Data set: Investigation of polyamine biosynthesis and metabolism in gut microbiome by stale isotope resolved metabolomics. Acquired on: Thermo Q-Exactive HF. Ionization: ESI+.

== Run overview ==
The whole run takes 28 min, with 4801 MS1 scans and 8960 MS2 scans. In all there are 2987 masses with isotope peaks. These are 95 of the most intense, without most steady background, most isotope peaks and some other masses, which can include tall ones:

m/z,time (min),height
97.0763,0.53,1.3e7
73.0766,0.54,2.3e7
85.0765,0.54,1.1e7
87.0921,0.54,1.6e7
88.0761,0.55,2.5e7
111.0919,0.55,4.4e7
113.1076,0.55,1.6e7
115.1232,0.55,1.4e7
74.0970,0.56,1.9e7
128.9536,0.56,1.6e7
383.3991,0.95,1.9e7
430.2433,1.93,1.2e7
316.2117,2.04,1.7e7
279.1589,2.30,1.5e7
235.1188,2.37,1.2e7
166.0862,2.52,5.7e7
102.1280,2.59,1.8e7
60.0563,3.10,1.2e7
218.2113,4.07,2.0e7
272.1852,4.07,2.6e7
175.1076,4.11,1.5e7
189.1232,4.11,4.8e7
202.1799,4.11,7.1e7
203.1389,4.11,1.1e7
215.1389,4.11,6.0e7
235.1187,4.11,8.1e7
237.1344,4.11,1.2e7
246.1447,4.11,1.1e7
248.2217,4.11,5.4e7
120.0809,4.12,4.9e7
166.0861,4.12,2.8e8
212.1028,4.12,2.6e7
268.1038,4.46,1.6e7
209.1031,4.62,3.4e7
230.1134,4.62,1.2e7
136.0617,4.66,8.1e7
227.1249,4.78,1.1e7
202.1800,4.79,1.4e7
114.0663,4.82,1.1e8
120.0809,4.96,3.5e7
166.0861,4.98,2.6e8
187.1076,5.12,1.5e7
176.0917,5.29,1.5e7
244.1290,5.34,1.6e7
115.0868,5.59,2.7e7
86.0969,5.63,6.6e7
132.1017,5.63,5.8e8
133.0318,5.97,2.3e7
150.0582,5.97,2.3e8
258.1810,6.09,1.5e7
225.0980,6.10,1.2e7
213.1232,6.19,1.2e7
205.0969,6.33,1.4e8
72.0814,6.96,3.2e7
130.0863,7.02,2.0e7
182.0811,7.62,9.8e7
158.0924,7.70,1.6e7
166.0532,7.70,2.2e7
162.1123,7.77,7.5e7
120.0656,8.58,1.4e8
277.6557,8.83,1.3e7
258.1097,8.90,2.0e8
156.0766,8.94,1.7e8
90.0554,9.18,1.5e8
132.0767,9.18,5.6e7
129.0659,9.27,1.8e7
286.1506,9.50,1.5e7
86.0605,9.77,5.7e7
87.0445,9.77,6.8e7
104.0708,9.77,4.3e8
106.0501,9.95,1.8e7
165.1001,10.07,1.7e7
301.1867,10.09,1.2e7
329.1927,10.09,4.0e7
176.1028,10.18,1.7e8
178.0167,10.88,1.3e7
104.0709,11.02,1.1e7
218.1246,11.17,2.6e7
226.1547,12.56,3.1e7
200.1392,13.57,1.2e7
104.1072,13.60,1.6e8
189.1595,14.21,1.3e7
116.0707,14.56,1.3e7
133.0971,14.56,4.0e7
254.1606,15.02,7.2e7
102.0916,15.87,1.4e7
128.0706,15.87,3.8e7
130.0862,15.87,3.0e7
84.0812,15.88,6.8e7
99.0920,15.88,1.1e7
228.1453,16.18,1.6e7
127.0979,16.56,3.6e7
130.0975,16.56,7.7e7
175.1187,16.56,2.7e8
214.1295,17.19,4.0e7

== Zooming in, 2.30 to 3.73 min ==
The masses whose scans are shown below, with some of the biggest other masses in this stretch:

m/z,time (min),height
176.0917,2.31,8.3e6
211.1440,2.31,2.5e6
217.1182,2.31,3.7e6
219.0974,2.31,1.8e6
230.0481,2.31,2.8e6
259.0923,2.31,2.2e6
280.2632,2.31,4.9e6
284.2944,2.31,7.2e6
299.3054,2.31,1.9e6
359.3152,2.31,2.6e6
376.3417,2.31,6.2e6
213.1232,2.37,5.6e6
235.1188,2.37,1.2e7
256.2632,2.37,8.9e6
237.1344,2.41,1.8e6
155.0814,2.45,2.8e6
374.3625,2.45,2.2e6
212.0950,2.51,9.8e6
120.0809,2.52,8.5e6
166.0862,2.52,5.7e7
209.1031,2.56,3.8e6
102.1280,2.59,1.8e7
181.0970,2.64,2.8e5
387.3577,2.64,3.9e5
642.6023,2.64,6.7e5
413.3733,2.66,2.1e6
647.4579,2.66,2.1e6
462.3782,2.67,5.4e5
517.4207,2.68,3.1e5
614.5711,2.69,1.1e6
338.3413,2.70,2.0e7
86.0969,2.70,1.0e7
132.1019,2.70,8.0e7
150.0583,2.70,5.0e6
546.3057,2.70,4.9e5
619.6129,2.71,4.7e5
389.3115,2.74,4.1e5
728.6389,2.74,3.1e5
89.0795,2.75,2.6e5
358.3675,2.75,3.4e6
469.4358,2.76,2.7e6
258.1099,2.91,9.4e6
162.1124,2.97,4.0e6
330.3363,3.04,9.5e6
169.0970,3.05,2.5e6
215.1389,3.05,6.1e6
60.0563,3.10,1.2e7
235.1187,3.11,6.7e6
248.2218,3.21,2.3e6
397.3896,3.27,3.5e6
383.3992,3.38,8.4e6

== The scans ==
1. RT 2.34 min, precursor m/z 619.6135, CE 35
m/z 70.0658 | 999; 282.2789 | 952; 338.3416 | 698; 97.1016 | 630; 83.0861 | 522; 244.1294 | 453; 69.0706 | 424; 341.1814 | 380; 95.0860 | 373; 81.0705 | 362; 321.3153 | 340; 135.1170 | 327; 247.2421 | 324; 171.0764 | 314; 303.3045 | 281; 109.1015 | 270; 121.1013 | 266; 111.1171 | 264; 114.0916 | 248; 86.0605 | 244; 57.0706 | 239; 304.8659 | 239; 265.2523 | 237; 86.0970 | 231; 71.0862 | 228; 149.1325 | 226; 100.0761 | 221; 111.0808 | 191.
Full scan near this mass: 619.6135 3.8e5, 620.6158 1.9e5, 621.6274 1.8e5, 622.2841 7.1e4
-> Best ion formula, uncertain: C40H79N2O2+.
Annotated peaks:
338.3416 = C22H44NO+
321.3153 = C22H41O+
303.3045 = C22H39+
282.2789 = C18H36NO+
265.2523 = C18H33O+
247.2421 = C18H31+
149.1325 = C11H17+
135.1170 = C10H15+
121.1013 = C9H13+
114.0916 = C6H12NO+
111.1171 = C8H15+
111.0808 = C7H11O+
109.1015 = C8H13+
100.0761 = C5H10NO+
97.1016 = C7H13+
95.0860 = C7H11+
86.0970 = C5H12N+
86.0605 = C4H8NO+
83.0861 = C6H11+
81.0705 = C6H9+
71.0862 = C5H11+
70.0658 = C4H8N+
69.0706 = C5H9+
57.0706 = C4H9+

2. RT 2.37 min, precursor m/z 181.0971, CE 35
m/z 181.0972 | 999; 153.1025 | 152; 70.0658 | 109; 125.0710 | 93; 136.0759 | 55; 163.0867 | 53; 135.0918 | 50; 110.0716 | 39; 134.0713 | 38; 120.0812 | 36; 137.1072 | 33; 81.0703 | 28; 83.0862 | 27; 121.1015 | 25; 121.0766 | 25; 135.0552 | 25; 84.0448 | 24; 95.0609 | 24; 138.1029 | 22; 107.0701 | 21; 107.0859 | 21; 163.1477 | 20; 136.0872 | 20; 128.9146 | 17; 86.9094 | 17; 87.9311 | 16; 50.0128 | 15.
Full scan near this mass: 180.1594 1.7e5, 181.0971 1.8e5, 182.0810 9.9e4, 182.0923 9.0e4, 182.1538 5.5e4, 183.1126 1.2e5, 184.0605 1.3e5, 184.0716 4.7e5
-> Composition C9H13N2O2+; not identified further. Class: Carboxylic acids and derivatives.
Annotated peaks:
181.0972 = C9H13N2O2+ precursor
163.0867 = C9H11N2O+ (H2O lost)
153.1025 = C8H13N2O+ (CO lost)
137.1072 = C8H13N2+ (CO2 lost)
136.0759 = C8H10NO+ (CH3NO lost)
135.0918 = C8H11N2+ (CH2O2 lost)
135.0552 = C7H7N2O+ (C2H6O lost)
125.0710 = C6H9N2O+ (C3H4O lost)
121.0766 = C7H9N2+ (C2H4O2 lost)
120.0812 = C8H10N+ (CH3NO2 lost)
107.0859 = C8H11+ (CH2N2O2 lost)
95.0609 = C5H7N2+ (C4H6O2 lost)
84.0448 = C4H6NO+ (C5H7NO lost)
83.0862 = C6H11+ (C3H2N2O2 lost)
81.0703 = C6H9+ (C3H4N2O2 lost)
70.0658 = C4H8N+ (C5H5NO2 lost)

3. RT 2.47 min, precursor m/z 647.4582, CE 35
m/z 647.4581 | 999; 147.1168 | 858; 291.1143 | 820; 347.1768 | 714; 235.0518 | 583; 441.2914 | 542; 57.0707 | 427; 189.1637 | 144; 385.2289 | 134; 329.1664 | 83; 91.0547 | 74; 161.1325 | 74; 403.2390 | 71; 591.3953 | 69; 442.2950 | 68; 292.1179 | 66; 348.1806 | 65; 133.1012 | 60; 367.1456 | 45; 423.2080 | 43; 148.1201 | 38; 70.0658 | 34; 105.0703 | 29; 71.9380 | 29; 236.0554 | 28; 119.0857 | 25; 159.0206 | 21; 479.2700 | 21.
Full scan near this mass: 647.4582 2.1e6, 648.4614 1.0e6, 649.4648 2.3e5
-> Likely formula C42H63O3P ([M+H]+, ion C42H64O3P+). Class: Benzene and substituted derivatives.
Annotated peaks:
647.4581 = C42H64O3P+ precursor
423.2080 = C26H32O3P+
367.1456 = C22H24O3P+
347.1768 = C20H28O3P+
291.1143 = C16H20O3P+
235.0518 = C12H12O3P+
189.1637 = C14H21+
161.1325 = C12H17+
147.1168 = C11H15+
133.1012 = C10H13+
91.0547 = C7H7+
57.0707 = C4H9+

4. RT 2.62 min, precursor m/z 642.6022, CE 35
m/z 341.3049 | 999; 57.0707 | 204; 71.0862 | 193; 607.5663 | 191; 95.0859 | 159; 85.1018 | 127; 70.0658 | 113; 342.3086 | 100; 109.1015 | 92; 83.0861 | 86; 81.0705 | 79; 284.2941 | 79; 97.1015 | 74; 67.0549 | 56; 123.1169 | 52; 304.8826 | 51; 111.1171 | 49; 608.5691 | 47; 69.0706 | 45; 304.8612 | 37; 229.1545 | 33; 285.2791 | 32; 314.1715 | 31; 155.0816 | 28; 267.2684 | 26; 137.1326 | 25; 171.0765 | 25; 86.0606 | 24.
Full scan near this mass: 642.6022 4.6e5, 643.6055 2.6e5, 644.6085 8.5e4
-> Composition C39H80NO5+; not identified further. Class: Glycerolipids.
Annotated peaks:
607.5663 = C39H75O4+ (H2O + NH3 lost)
341.3049 = C21H41O3+
123.1169 = C9H15+
111.1171 = C8H15+
109.1015 = C8H13+
97.1015 = C7H13+
95.0859 = C7H11+
85.1018 = C6H13+
83.0861 = C6H11+
81.0705 = C6H9+
71.0862 = C5H11+
69.0706 = C5H9+
67.0549 = C5H7+
57.0707 = C4H9+

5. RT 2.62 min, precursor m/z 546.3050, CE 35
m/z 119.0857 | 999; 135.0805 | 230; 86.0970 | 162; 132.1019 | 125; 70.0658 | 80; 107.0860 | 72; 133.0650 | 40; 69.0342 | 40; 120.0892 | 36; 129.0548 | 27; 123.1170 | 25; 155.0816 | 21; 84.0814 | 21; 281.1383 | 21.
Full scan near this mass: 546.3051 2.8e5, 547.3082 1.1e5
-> Fragments with one fitting formula: 135.0805 C9H11O+, 132.1019 C6H14NO2+, 119.0857 C9H11+, 107.0860 C8H11+, 86.0970 C5H12N+, 70.0658 C4H8N+.

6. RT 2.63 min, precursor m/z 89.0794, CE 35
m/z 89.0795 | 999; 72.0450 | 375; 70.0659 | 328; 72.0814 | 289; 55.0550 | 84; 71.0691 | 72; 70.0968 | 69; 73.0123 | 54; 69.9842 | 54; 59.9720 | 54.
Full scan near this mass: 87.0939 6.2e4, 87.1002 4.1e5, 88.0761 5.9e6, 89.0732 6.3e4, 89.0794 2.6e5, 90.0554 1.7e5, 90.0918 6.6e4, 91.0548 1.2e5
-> No annotation.

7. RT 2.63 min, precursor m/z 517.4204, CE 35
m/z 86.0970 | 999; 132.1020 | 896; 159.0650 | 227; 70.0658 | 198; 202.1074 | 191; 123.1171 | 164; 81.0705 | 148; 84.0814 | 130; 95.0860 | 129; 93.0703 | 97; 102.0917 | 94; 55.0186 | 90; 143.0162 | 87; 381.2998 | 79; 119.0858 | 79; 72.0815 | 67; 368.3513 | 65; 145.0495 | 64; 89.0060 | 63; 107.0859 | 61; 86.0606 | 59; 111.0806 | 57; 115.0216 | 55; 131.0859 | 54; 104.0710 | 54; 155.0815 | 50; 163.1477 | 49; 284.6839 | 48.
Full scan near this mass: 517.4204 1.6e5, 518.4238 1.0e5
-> Fragments with one fitting formula: 155.0815 C7H11N2O2+, 132.1020 C6H14NO2+, 131.0859 C10H11+, 123.1171 C9H15+, 119.0858 C9H11+, 111.0806 C7H11O+, 107.0859 C8H11+, 104.0710 C4H10NO2+, 102.0917 C5H12NO+, 95.0860 C7H11+, 93.0703 C7H9+, 86.0970 C5H12N+, 86.0606 C4H8NO+, 84.0814 C5H10N+, 81.0705 C6H9+, 72.0815 C4H10N+, 70.0658 C4H8N+. Ranked ion formulas (unconfirmed): C28H57N2O6+, score 0.49.

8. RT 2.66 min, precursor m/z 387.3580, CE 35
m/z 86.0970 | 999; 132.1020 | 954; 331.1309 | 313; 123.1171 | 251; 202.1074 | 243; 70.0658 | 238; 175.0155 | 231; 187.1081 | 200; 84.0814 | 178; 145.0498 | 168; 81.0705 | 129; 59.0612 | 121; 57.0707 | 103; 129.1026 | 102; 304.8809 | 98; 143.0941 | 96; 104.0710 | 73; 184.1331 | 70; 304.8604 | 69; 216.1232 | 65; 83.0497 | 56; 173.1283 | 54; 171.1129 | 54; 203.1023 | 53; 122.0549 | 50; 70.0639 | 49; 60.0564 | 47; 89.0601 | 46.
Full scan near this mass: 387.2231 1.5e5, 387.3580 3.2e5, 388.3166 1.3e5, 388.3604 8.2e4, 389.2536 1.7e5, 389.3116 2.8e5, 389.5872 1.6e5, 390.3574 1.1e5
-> Fragments with one fitting formula: 171.1129 C8H15N2O2+, 145.0498 C6H9O4+, 132.1020 C6H14NO2+, 129.1026 C6H13N2O+, 123.1171 C9H15+, 104.0710 C4H10NO2+, 86.0970 C5H12N+, 84.0814 C5H10N+, 83.0497 C5H7O+, 81.0705 C6H9+, 70.0658 C4H8N+.

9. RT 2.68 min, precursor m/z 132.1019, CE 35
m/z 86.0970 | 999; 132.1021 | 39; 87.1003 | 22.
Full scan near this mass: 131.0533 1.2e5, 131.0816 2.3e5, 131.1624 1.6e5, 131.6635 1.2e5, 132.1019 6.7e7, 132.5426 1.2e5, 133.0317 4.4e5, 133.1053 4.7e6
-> Tentatively Leucine, CC(C)CC(N)C(=O)O or a related isomer (C6H13NO2, [M+H]+). Class: Carboxylic acids and derivatives.
Annotated peaks:
132.1021 = C6H14NO2+ precursor
86.0970 = C5H12N+ (CH2O2 lost)

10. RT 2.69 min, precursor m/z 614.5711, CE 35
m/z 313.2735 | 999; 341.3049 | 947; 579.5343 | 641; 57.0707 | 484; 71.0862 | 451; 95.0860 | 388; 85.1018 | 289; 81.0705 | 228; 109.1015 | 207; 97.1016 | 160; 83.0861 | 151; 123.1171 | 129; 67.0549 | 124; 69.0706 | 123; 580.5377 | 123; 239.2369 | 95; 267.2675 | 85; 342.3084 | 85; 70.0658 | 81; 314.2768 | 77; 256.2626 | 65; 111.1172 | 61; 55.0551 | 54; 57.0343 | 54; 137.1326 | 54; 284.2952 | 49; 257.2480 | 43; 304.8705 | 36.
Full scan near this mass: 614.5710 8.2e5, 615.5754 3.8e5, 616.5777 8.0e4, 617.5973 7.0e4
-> Level 3: DG 16:0_18:0 | C37H72O5 | [M+NH4]+.
Annotated peaks:
579.5343 = C37H71O4+ (H2O + NH3 lost)
341.3049 = C21H41O3+
313.2735 = C19H37O3+
284.2952 = C18H38NO+
257.2480 = C16H33O2+
239.2369 = C16H31O+
137.1326 = C10H17+
123.1171 = C9H15+
111.1172 = C8H15+
109.1015 = C8H13+
97.1016 = C7H13+
95.0860 = C7H11+
85.1018 = C6H13+
83.0861 = C6H11+
81.0705 = C6H9+
71.0862 = C5H11+
70.0658 = C4H8N+
69.0706 = C5H9+
67.0549 = C5H7+
57.0707 = C4H9+
57.0343 = C3H5O+
55.0551 = C4H7+

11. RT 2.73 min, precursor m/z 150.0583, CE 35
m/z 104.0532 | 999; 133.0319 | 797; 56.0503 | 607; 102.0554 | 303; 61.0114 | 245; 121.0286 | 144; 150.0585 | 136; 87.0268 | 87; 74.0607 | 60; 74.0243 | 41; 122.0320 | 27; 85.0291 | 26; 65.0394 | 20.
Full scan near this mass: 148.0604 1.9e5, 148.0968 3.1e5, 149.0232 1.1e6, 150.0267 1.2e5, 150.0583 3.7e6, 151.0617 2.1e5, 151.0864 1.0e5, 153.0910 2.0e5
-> Methionine, C5H11NO2S, [M+H]+, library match (level 2). SMILES CSCCC(N)C(=O)O No standard was run, so an isomer is possible. Compound class: Organic acids and derivatives / Carboxylic acids and derivatives.
Annotated peaks:
150.0585 = C5H12NO2S+ precursor
133.0319 = C5H9O2S+ (NH3 lost)
104.0532 = C4H10NS+ (CH2O2 lost)
102.0554 = C4H8NO2+ (CH4S lost)
87.0268 = C4H7S+ (CH5NO2 lost)
85.0291 = C4H5O2+
74.0607 = C3H8NO+ (C2H4OS lost)
74.0243 = C2H4NO2+ (C3H8S lost)
61.0114 = C2H5S+ (C3H7NO2 lost)
56.0503 = C3H6N+ (C2H6O2S lost)

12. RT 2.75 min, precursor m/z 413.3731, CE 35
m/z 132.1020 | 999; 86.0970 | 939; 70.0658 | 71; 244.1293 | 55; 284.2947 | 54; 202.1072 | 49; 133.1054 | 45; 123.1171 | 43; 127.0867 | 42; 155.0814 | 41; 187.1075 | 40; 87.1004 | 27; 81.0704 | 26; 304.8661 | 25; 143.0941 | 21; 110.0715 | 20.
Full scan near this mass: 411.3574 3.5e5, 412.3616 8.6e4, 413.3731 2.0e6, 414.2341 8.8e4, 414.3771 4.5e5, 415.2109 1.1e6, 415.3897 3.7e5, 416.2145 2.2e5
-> Best ion formula, uncertain: C24H49N2O3+. Class: Carboxylic acids and derivatives.
Annotated peaks:
284.2947 = C18H38NO+ (C6H11NO2 lost)
187.1075 = C8H15N2O3+
155.0814 = C7H11N2O2+
132.1020 = C6H14NO2+
127.0867 = C6H11N2O+
123.1171 = C9H15+
86.0970 = C5H12N+
70.0658 = C4H8N+

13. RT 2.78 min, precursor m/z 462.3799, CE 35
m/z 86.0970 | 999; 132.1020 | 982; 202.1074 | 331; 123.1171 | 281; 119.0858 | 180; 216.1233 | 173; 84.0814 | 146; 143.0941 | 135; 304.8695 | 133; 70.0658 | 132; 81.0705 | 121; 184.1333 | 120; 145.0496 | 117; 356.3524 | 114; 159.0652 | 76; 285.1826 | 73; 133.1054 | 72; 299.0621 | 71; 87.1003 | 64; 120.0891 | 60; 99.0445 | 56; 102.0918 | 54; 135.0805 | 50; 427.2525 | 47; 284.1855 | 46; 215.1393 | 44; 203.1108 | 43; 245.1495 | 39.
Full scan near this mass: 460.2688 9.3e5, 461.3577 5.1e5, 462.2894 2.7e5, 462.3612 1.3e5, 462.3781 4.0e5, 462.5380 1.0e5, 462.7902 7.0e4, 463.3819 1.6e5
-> Fragments with one fitting formula: 135.0805 C9H11O+, 132.1020 C6H14NO2+, 123.1171 C9H15+, 119.0858 C9H11+, 102.0918 C5H12NO+, 99.0445 C5H7O2+, 86.0970 C5H12N+, 84.0814 C5H10N+, 81.0705 C6H9+, 70.0658 C4H8N+. Ranked ion formulas (unconfirmed): C25H52NO6+, score 0.37. The spectrum may be mixed.

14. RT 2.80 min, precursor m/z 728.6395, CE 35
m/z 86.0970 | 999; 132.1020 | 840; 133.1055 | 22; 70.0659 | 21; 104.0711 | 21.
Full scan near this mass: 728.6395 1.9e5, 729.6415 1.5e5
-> Ion C43H86NO7+; neutral C43H85NO7, RDBE 2; structure open.
Annotated peaks:
132.1020 = C6H14NO2+
86.0970 = C5H12N+

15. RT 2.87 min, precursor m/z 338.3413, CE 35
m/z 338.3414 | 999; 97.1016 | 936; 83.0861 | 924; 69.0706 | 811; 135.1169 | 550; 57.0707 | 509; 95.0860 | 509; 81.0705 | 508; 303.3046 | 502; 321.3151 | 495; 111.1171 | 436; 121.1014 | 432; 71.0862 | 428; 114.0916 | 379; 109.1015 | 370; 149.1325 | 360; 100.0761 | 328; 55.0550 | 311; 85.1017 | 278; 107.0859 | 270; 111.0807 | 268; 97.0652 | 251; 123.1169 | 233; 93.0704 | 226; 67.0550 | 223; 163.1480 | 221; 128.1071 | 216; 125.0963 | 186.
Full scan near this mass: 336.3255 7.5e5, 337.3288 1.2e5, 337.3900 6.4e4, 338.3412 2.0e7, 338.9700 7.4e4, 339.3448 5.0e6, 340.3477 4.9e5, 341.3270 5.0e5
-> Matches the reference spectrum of FA 22:1 amide: C22H43NO, ion [M+H]+. (fatty acid amide).
Annotated peaks:
338.3414 = C22H44NO+ precursor
321.3151 = C22H41O+ (NH3 lost)
303.3046 = C22H39+ (H2O + NH3 lost)
163.1480 = C12H19+
149.1325 = C11H17+
135.1169 = C10H15+
128.1071 = C7H14NO+
125.0963 = C8H13O+
123.1169 = C9H15+
121.1014 = C9H13+
114.0916 = C6H12NO+
111.1171 = C8H15+
111.0807 = C7H11O+
109.1015 = C8H13+
107.0859 = C8H11+
100.0761 = C5H10NO+
97.1016 = C7H13+
97.0652 = C6H9O+
95.0860 = C7H11+
93.0704 = C7H9+
85.1017 = C6H13+
83.0861 = C6H11+
81.0705 = C6H9+
71.0862 = C5H11+
69.0706 = C5H9+
67.0550 = C5H7+
57.0707 = C4H9+
55.0550 = C4H7+

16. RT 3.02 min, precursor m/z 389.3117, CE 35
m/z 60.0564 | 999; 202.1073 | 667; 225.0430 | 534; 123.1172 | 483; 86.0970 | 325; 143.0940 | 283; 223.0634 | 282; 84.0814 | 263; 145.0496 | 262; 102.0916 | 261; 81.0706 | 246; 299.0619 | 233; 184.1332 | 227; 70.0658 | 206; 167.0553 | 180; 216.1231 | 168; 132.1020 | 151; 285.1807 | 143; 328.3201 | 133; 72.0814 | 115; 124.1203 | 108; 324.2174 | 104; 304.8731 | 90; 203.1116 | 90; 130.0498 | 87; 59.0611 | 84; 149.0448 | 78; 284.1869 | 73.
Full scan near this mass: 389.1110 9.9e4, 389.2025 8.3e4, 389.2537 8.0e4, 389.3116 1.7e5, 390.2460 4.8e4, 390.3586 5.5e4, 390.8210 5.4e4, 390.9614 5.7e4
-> Fragments with one fitting formula: 149.0448 C5H9O5+, 132.1020 C6H14NO2+, 130.0498 C5H8NO3+, 123.1172 C9H15+, 102.0916 C5H12NO+, 86.0970 C5H12N+, 84.0814 C5H10N+, 81.0706 C6H9+, 72.0814 C4H10N+, 70.0658 C4H8N+. The spectrum may be mixed.

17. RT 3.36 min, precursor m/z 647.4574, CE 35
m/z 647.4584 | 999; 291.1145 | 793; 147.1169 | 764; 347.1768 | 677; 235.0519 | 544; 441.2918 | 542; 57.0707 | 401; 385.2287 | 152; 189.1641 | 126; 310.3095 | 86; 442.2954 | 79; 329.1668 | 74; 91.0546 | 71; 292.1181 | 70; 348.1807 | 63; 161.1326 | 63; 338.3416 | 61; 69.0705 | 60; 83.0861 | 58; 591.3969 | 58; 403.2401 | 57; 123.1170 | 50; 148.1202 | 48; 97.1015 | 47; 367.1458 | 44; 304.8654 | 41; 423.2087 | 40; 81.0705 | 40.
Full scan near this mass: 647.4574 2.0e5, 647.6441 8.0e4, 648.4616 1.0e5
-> Likely formula C42H63O3P ([M+H]+, ion C42H64O3P+). Class: Benzene and substituted derivatives.
Annotated peaks:
647.4584 = C42H64O3P+ precursor
591.3969 = C38H56O3P+ (C4H8 lost)
423.2087 = C26H32O3P+
403.2401 = C24H36O3P+
367.1458 = C22H24O3P+
347.1768 = C20H28O3P+
291.1145 = C16H20O3P+
235.0519 = C12H12O3P+
189.1641 = C14H21+
161.1326 = C12H17+
147.1169 = C11H15+
123.1170 = C9H15+
97.1015 = C7H13+
91.0546 = C7H7+
83.0861 = C6H11+
81.0705 = C6H9+
69.0705 = C5H9+
57.0707 = C4H9+

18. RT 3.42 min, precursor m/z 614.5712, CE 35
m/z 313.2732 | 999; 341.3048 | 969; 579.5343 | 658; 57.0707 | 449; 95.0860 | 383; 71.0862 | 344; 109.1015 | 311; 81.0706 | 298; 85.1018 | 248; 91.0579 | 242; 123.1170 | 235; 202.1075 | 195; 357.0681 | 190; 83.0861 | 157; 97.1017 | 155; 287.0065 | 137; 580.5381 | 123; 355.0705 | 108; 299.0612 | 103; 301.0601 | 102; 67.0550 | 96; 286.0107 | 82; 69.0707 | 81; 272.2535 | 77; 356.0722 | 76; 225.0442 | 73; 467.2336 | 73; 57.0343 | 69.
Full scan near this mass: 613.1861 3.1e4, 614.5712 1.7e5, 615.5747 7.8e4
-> Fragments are those of a diacylglycerol. Mass fits DG 16:0_18:0, C37H72O5, as [M+NH4]+. Branching and the place of the chain on the backbone are not determined.
Annotated peaks:
579.5343 = C37H71O4+ (H2O + NH3 lost)
341.3048 = C21H41O3+
202.1075 = C9H16NO4+
123.1170 = C9H15+
109.1015 = C8H13+
97.1017 = C7H13+
95.0860 = C7H11+
85.1018 = C6H13+
83.0861 = C6H11+
81.0706 = C6H9+
71.0862 = C5H11+
69.0707 = C5H9+
67.0550 = C5H7+
57.0707 = C4H9+
57.0343 = C3H5O+

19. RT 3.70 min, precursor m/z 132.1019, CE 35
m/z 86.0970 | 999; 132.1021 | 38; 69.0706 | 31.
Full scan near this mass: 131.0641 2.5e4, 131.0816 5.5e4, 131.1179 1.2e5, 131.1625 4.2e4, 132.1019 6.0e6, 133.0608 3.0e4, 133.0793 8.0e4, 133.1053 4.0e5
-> Composition C6H14NO2+; not identified further. Class: Carboxylic acids and derivatives.
Annotated peaks:
132.1021 = C6H14NO2+ precursor
86.0970 = C5H12N+ (CH2O2 lost)

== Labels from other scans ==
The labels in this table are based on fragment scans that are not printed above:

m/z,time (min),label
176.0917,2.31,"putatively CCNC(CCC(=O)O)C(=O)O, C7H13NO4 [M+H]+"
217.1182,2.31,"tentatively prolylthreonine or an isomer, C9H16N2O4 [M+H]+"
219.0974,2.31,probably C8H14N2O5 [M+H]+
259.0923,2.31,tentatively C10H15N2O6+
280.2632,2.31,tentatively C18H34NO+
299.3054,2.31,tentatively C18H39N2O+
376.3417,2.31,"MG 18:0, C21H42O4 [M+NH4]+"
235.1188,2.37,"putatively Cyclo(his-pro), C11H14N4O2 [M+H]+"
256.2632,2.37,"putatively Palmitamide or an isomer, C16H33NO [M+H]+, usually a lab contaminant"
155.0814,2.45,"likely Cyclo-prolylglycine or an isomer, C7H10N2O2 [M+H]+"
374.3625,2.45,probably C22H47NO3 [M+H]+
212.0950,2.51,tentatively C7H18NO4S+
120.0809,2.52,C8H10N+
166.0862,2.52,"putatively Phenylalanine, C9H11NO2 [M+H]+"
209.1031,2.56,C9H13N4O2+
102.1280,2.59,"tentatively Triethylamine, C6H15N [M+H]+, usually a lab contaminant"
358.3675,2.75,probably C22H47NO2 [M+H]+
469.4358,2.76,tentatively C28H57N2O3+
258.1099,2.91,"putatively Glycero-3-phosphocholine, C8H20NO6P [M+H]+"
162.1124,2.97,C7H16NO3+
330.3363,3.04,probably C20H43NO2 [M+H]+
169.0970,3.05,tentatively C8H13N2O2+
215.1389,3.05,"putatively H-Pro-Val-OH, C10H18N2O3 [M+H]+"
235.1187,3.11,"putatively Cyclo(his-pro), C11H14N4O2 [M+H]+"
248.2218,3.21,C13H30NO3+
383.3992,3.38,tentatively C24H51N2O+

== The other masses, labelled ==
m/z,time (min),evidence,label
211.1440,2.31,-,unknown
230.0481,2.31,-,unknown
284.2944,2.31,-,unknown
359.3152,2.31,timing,probably [M+H]+ of the molecule that gives 376.3417 (MG 18:0)
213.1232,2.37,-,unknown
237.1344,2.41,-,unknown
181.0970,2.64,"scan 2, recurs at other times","C9H13N2O2+ (perhaps background, or a peak's tail)"
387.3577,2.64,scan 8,unknown
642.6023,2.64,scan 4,C39H80NO5+
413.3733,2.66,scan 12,tentatively C24H49N2O3+
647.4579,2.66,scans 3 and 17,probably C42H63O3P [M+H]+
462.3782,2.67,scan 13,unknown
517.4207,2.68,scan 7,unknown
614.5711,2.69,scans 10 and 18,"DG 16:0_18:0, C37H72O5 [M+NH4]+"
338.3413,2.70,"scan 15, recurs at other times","putatively FA 22:1 amide, C22H43NO [M+H]+, usually a lab contaminant (perhaps background, or a peak's tail)"
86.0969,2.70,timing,probably an in-source fragment of the molecule that gives 132.1019 (tentatively Leucine or an isomer)
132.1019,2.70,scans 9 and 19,"tentatively Leucine or an isomer, C6H13NO2 [M+H]+"
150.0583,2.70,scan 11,"putatively Methionine, C5H11NO2S [M+H]+"
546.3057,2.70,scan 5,unknown
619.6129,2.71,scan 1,tentatively C40H79N2O2+
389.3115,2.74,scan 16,unknown
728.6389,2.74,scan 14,C43H86NO7+
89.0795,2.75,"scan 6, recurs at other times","unknown (perhaps background, or a peak's tail)"
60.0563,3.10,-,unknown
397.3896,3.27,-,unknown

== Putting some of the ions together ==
- At 2.31 min, 2 masses probably come from one molecule, MG 18:0 (C21H42O4): 376.3417 [M+NH4]+ and 359.3152 [M+H]+.
- At 2.70 min, 2 masses probably come from one molecule, tentatively Leucine or an isomer (C6H13NO2): 132.1019 [M+H]+ and 86.0969 fragment.